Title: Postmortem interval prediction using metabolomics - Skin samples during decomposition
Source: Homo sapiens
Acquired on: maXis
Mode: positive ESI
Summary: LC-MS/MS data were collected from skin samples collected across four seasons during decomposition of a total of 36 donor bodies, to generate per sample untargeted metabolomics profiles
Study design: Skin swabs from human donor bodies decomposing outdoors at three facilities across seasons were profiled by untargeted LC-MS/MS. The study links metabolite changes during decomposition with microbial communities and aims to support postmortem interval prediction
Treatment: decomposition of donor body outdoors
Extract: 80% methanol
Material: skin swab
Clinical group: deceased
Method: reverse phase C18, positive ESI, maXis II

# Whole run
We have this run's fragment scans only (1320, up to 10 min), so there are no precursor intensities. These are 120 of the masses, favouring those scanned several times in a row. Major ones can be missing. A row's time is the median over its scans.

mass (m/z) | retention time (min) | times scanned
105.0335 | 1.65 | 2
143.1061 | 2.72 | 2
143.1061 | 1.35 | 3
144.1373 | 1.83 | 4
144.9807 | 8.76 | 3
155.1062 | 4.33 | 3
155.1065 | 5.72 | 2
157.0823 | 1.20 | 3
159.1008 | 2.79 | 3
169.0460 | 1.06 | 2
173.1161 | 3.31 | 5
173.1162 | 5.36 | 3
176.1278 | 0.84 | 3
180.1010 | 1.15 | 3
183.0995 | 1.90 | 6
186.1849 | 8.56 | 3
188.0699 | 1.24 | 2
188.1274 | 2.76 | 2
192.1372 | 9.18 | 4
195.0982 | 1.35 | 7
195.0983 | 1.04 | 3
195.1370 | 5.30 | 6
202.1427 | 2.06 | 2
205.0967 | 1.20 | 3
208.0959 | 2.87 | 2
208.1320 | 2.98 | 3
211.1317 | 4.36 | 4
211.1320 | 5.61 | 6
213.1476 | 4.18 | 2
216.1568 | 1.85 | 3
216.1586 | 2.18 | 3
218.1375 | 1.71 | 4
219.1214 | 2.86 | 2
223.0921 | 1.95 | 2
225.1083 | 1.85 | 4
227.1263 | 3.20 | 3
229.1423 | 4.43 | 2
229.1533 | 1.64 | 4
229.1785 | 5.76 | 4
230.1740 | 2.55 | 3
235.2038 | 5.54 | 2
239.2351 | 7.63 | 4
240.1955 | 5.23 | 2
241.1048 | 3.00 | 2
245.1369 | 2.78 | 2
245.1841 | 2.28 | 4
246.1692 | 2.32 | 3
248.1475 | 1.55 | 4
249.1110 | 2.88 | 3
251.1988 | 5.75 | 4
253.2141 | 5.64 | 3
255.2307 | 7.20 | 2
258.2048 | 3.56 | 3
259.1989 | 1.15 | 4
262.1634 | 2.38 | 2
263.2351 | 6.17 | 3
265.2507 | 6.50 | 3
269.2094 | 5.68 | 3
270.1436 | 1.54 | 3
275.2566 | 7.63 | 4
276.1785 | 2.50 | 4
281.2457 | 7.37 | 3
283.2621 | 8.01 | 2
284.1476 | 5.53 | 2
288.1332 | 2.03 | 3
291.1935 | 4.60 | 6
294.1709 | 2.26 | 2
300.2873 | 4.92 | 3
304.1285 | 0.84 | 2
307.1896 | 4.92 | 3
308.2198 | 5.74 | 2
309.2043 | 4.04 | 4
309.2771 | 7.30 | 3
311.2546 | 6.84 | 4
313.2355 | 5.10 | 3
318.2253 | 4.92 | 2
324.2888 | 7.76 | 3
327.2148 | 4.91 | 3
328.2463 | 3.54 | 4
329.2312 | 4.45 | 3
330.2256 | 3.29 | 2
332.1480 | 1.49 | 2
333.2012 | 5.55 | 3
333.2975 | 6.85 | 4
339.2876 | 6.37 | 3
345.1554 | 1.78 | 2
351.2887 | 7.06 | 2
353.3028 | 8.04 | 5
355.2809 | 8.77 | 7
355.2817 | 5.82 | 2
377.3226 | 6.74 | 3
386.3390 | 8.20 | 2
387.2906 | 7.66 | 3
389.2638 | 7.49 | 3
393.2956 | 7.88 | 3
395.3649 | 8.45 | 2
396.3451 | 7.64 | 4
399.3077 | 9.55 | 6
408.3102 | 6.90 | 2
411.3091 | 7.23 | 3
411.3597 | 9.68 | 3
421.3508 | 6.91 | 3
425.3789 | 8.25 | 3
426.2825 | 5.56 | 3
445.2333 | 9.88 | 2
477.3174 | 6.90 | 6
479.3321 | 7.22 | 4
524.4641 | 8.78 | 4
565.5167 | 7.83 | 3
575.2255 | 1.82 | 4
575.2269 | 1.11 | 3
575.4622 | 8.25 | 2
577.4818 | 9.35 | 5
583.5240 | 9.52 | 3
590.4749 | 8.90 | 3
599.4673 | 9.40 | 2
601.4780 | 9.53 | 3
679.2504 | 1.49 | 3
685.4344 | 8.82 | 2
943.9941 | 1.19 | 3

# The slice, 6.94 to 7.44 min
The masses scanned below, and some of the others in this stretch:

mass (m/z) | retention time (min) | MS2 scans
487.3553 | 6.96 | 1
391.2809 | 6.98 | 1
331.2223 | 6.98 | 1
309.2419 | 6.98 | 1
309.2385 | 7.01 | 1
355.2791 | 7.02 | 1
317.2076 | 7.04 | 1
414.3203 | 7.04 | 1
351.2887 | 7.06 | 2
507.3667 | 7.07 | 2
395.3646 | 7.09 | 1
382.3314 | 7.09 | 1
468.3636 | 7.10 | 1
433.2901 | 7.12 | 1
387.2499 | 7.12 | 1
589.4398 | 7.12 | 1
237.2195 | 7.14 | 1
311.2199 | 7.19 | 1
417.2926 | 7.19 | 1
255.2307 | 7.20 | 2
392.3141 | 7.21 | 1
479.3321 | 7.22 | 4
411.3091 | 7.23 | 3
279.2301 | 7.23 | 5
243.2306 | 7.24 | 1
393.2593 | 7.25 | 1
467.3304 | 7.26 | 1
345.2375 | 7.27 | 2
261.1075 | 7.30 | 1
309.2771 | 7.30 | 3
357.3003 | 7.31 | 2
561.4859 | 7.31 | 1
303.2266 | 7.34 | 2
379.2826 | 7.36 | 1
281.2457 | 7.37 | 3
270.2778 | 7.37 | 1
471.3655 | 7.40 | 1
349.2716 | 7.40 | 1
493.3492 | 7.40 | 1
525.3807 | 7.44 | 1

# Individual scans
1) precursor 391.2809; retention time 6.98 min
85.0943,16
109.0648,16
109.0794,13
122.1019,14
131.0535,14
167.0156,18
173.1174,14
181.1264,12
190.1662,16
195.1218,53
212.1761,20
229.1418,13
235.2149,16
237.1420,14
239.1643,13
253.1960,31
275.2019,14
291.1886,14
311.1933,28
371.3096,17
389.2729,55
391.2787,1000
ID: Tentative composition C22H40NaO4+. This ion alone may not settle the call.

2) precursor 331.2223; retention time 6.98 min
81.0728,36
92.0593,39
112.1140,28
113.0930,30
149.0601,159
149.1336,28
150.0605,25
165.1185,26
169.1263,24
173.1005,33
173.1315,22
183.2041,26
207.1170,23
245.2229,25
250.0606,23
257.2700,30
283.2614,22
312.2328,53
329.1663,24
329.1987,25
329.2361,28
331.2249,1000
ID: Precursor loses C3H2O3 to 245.2229. Small ions: 149.1336 C11H17+. No formula scored well. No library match.

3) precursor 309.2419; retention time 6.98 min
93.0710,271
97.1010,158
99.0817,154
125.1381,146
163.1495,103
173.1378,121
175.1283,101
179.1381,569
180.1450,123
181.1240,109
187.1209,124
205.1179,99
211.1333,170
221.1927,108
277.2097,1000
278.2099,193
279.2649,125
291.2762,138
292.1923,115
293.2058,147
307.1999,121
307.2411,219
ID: Tentative composition C19H33O3+. Much of the strong signal is not assigned to this ion.

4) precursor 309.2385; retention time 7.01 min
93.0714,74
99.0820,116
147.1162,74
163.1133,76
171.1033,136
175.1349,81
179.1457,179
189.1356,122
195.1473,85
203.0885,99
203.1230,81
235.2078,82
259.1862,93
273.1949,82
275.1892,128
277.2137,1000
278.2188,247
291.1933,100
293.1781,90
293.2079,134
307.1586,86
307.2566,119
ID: Tentative composition C19H33O3+. A better scan would help confirm this.
Peak assignments: 93.0714: C7H9+; 99.0820: C6H11O+; 147.1162: C11H15+; 163.1133: C11H15O+; 171.1033: C9H15O3+; 175.1349: C9H19O3+; 235.2078: C16H27O+; 277.2137: C18H29O2+

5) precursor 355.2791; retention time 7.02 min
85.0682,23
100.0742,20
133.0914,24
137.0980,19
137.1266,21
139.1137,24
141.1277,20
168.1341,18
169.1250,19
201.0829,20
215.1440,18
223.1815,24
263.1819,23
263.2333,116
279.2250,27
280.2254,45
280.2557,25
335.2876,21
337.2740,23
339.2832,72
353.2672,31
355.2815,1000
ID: Tentative composition C21H39O4+. A better scan would help confirm this.

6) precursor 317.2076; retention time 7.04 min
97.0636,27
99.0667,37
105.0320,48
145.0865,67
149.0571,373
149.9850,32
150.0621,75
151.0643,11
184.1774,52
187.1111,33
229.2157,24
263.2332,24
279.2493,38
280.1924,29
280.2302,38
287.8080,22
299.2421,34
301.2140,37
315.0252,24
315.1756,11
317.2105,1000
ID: Tentative composition C20H29O3+. A better scan would help confirm this.

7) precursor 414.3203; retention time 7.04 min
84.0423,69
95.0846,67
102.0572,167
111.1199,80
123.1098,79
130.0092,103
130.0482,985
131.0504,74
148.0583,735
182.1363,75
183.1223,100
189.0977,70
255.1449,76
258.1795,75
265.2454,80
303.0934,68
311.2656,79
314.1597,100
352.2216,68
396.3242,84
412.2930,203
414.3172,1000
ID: [M+H]+ of C23H43NO5; a weak lead is Glu-C18:0, CCCCCCCCCCCCCCCCCC(=O)NC(CCC(=O)O)C(=O)O or something close to it.

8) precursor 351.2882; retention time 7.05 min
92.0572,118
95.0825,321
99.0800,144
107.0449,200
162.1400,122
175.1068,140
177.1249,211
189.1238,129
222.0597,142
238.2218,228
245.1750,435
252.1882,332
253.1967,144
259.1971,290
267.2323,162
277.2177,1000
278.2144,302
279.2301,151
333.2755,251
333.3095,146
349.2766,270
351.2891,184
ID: Tentative composition C22H39O3+. Much of the strong signal is not assigned to this ion.

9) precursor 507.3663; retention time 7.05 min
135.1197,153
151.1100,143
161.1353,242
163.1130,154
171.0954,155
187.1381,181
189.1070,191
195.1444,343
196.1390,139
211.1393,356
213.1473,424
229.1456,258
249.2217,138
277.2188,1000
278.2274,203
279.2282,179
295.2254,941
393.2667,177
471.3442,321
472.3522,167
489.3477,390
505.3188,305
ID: Precursor loses 2 H2O to 471.3442. No formula scored well. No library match.

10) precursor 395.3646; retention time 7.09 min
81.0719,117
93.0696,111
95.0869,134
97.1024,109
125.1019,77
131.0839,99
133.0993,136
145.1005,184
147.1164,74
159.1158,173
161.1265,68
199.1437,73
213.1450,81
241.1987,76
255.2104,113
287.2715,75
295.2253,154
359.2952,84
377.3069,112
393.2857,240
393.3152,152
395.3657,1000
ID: Tentative composition C29H47+. A better scan would help confirm this.

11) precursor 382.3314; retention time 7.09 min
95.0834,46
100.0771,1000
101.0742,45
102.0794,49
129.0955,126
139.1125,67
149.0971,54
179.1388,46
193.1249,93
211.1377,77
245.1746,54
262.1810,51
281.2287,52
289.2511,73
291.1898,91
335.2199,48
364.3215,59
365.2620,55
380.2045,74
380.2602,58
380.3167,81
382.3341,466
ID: The ion is C23H44NO3+.
Peak assignments: 100.0771: C5H10NO+; 139.1125: C9H15O+; 149.0971: C10H13O+; 289.2511: C20H33O+; 364.3215: C23H42NO2+; 382.3341: C23H44NO3+ (precursor)

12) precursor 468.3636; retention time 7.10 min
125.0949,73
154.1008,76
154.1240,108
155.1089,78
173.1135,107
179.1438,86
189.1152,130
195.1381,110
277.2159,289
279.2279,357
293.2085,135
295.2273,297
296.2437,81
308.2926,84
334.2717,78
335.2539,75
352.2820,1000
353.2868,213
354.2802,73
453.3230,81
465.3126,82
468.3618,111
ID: Tentative composition C27H50NO5+. A better scan would help confirm this.
Peak assignments: 125.0949: C8H13O+; 154.1240: C9H16NO+; 179.1438: C12H19O+; 195.1381: C12H19O2+; 277.2159: C18H29O2+; 293.2085: C18H29O3+; 295.2273: C18H31O3+; 308.2926: C20H38NO+; 352.2820: C21H38NO3+; 354.2802: C24H36NO+

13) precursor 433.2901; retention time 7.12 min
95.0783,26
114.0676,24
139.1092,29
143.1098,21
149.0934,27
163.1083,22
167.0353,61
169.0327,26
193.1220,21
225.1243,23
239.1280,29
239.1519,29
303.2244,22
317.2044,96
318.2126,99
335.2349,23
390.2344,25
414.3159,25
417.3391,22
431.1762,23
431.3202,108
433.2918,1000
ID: Tentative composition C24H42NaO5+. This ion alone may not settle the call.

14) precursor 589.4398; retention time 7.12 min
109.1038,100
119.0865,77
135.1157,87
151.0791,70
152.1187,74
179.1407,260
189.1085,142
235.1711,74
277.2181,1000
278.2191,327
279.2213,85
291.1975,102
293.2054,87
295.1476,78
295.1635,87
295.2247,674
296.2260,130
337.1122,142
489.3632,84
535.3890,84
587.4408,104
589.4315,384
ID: Tentative composition C36H61O6+. This spectrum alone may not be enough to confirm it.
Peak assignments: 119.0865: C9H11+; 135.1157: C10H15+; 235.1711: C15H23O2+; 277.2181: C18H29O2+; 291.1975: C18H27O3+; 295.2247: C18H31O3+; 489.3632: C30H49O5+

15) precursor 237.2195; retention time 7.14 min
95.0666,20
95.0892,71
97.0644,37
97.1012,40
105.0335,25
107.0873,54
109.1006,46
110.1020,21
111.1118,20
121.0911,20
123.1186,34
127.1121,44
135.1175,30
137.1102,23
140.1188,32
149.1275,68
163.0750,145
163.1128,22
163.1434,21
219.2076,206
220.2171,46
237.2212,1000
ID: Tentative composition C16H29O+.

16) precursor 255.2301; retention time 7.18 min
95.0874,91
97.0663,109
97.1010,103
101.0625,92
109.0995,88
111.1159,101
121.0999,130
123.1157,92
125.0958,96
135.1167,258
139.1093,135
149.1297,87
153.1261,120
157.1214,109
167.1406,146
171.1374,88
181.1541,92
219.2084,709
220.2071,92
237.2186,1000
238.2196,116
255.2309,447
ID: The ion is C16H31O2+.

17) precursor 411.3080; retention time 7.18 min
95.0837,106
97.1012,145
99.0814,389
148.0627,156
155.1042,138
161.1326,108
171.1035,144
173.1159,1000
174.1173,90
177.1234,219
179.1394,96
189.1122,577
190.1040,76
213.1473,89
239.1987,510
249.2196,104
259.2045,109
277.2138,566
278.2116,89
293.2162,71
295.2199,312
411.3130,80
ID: Tentative composition C24H43O5+. A better scan would help confirm this.
Peak assignments: 97.1012: C7H13+; 99.0814: C6H11O+; 161.1326: C12H17+; 171.1035: C9H15O3+; 173.1159: C9H17O3+; 189.1122: C9H17O4+; 213.1473: C12H21O3+; 239.1987: C15H27O2+; 249.2196: C17H29O+; 277.2138: C18H29O2+; 411.3130: C24H43O5+ (precursor)

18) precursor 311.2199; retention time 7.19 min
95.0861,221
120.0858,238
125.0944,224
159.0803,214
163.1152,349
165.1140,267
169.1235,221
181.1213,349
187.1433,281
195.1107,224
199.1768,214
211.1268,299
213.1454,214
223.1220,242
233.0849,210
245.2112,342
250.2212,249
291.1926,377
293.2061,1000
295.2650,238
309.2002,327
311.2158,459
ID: Tentative composition C18H31O4+. A better scan would help confirm this. Much of the strong signal is not assigned to this ion.

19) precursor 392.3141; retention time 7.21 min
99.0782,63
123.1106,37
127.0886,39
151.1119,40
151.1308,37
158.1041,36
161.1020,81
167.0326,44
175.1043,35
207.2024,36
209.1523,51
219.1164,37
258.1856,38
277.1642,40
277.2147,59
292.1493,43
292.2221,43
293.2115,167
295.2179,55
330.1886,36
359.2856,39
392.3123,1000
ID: Tentative composition C24H42NO3+.

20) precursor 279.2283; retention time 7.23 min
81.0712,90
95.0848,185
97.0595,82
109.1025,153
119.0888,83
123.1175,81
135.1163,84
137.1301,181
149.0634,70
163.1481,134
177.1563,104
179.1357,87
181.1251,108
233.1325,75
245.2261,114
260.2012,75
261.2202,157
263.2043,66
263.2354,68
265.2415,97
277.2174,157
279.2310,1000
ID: Tentative composition C18H31O2+. A better scan would help confirm this.

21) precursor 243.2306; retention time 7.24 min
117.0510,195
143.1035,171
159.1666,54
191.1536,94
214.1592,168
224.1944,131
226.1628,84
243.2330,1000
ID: Tentative composition C15H31O2+. A better scan would help confirm this.

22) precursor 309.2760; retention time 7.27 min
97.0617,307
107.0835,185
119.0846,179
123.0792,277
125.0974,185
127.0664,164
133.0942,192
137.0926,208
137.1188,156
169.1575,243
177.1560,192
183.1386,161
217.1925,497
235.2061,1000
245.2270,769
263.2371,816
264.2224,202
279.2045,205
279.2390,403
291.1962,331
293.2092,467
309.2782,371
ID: The ion is C20H37O2+. A better scan would help confirm this.

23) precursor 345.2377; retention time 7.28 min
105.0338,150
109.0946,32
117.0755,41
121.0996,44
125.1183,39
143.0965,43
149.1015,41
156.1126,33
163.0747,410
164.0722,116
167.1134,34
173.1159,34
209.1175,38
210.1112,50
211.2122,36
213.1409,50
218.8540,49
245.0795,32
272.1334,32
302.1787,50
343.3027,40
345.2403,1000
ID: Tentative composition C20H34NaO3+. This ion alone may not settle the call.
Peak assignments: 105.0338: C7H5O+; 173.1159: C9H17O3+; 209.1175: C12H17O3+; 345.2403: C20H34NaO3+ (precursor)

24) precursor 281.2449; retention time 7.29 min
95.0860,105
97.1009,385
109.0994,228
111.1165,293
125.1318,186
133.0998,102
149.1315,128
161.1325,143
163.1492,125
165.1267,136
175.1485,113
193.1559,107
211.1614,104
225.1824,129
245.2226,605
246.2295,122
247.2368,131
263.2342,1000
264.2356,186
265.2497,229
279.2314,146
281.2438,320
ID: The ion is C18H33O2+. A better scan would help confirm this.
Peak assignments: 95.0860: C7H11+; 97.1009: C7H13+; 111.1165: C8H15+; 125.1318: C9H17+; 133.0998: C10H13+; 149.1315: C11H17+; 163.1492: C12H19+; 165.1267: C11H17O+; 263.2342: C18H31O+

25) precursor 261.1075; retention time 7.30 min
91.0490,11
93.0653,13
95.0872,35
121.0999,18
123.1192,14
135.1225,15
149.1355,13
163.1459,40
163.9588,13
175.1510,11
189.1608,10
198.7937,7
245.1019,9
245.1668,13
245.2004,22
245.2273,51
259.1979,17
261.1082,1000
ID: The ion is C13H18NaO4+. This ion alone may not settle the call.

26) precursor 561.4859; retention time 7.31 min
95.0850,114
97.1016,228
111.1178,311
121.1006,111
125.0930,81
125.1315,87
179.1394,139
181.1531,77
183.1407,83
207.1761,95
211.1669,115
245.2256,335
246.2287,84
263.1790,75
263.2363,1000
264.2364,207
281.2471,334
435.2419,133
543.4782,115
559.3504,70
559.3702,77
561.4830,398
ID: The ion is C36H65O4+. Class: Fatty Acyls.
Peak assignments: 95.0850: C7H11+; 97.1016: C7H13+; 111.1178: C8H15+; 121.1006: C9H13+; 125.1315: C9H17+; 207.1761: C14H23O+; 245.2256: C18H29+; 263.1790: C20H23+; 263.2363: C18H31O+; 281.2471: C18H33O2+; 543.4782: C36H63O3+; 561.4830: C36H65O4+ (precursor)

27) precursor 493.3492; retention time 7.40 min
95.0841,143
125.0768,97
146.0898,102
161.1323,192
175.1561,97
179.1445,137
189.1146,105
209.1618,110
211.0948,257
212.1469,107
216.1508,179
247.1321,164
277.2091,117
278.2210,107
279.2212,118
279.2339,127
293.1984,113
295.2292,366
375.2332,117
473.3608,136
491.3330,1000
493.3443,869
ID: Tentative composition C27H50NaO6+. This ion alone may not settle the call.

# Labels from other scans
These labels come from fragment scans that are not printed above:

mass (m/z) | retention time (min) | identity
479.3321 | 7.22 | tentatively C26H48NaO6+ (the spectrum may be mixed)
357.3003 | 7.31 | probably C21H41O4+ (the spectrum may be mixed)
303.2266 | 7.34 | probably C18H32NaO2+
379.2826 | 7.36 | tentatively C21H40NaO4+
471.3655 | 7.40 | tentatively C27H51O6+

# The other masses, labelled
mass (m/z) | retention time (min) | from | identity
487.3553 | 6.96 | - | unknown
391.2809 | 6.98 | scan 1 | tentatively C22H40NaO4+
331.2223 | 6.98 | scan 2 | unknown
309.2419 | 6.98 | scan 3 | tentatively C19H33O3+ (the spectrum may be mixed)
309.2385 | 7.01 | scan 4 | tentatively C19H33O3+
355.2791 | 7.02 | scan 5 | tentatively C21H39O4+
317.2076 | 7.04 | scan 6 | tentatively C20H29O3+
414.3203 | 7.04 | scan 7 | tentatively Glu-C18:0 or an isomer, C23H43NO5 [M+H]+
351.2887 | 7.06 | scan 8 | tentatively C22H39O3+ (the spectrum may be mixed)
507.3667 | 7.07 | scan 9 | unknown
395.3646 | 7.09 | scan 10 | tentatively C29H47+
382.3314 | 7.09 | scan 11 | C23H44NO3+
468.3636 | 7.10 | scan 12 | tentatively C27H50NO5+
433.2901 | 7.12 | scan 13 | tentatively C24H42NaO5+
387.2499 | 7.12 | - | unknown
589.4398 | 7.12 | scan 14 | tentatively C36H61O6+
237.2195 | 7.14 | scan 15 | tentatively C16H29O+
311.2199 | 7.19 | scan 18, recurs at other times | tentatively C18H31O4+ (the spectrum may be mixed) (perhaps background, or a peak's tail)
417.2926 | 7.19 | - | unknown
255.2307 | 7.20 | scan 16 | probably C16H31O2+
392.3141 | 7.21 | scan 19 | tentatively C24H42NO3+
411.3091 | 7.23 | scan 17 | tentatively C24H43O5+
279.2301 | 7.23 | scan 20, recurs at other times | tentatively C18H31O2+ (perhaps background, or a peak's tail)
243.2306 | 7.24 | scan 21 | tentatively C15H31O2+
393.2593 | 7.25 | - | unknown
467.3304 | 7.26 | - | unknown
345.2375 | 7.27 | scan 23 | tentatively C20H34NaO3+
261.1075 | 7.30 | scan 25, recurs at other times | probably C13H18NaO4+ (perhaps background, or a peak's tail)
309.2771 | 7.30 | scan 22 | probably C20H37O2+
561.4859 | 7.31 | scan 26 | C36H65O4+
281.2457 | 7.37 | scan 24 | probably C18H33O2+
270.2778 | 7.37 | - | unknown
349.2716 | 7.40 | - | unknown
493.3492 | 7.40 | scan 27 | tentatively C27H50NaO6+
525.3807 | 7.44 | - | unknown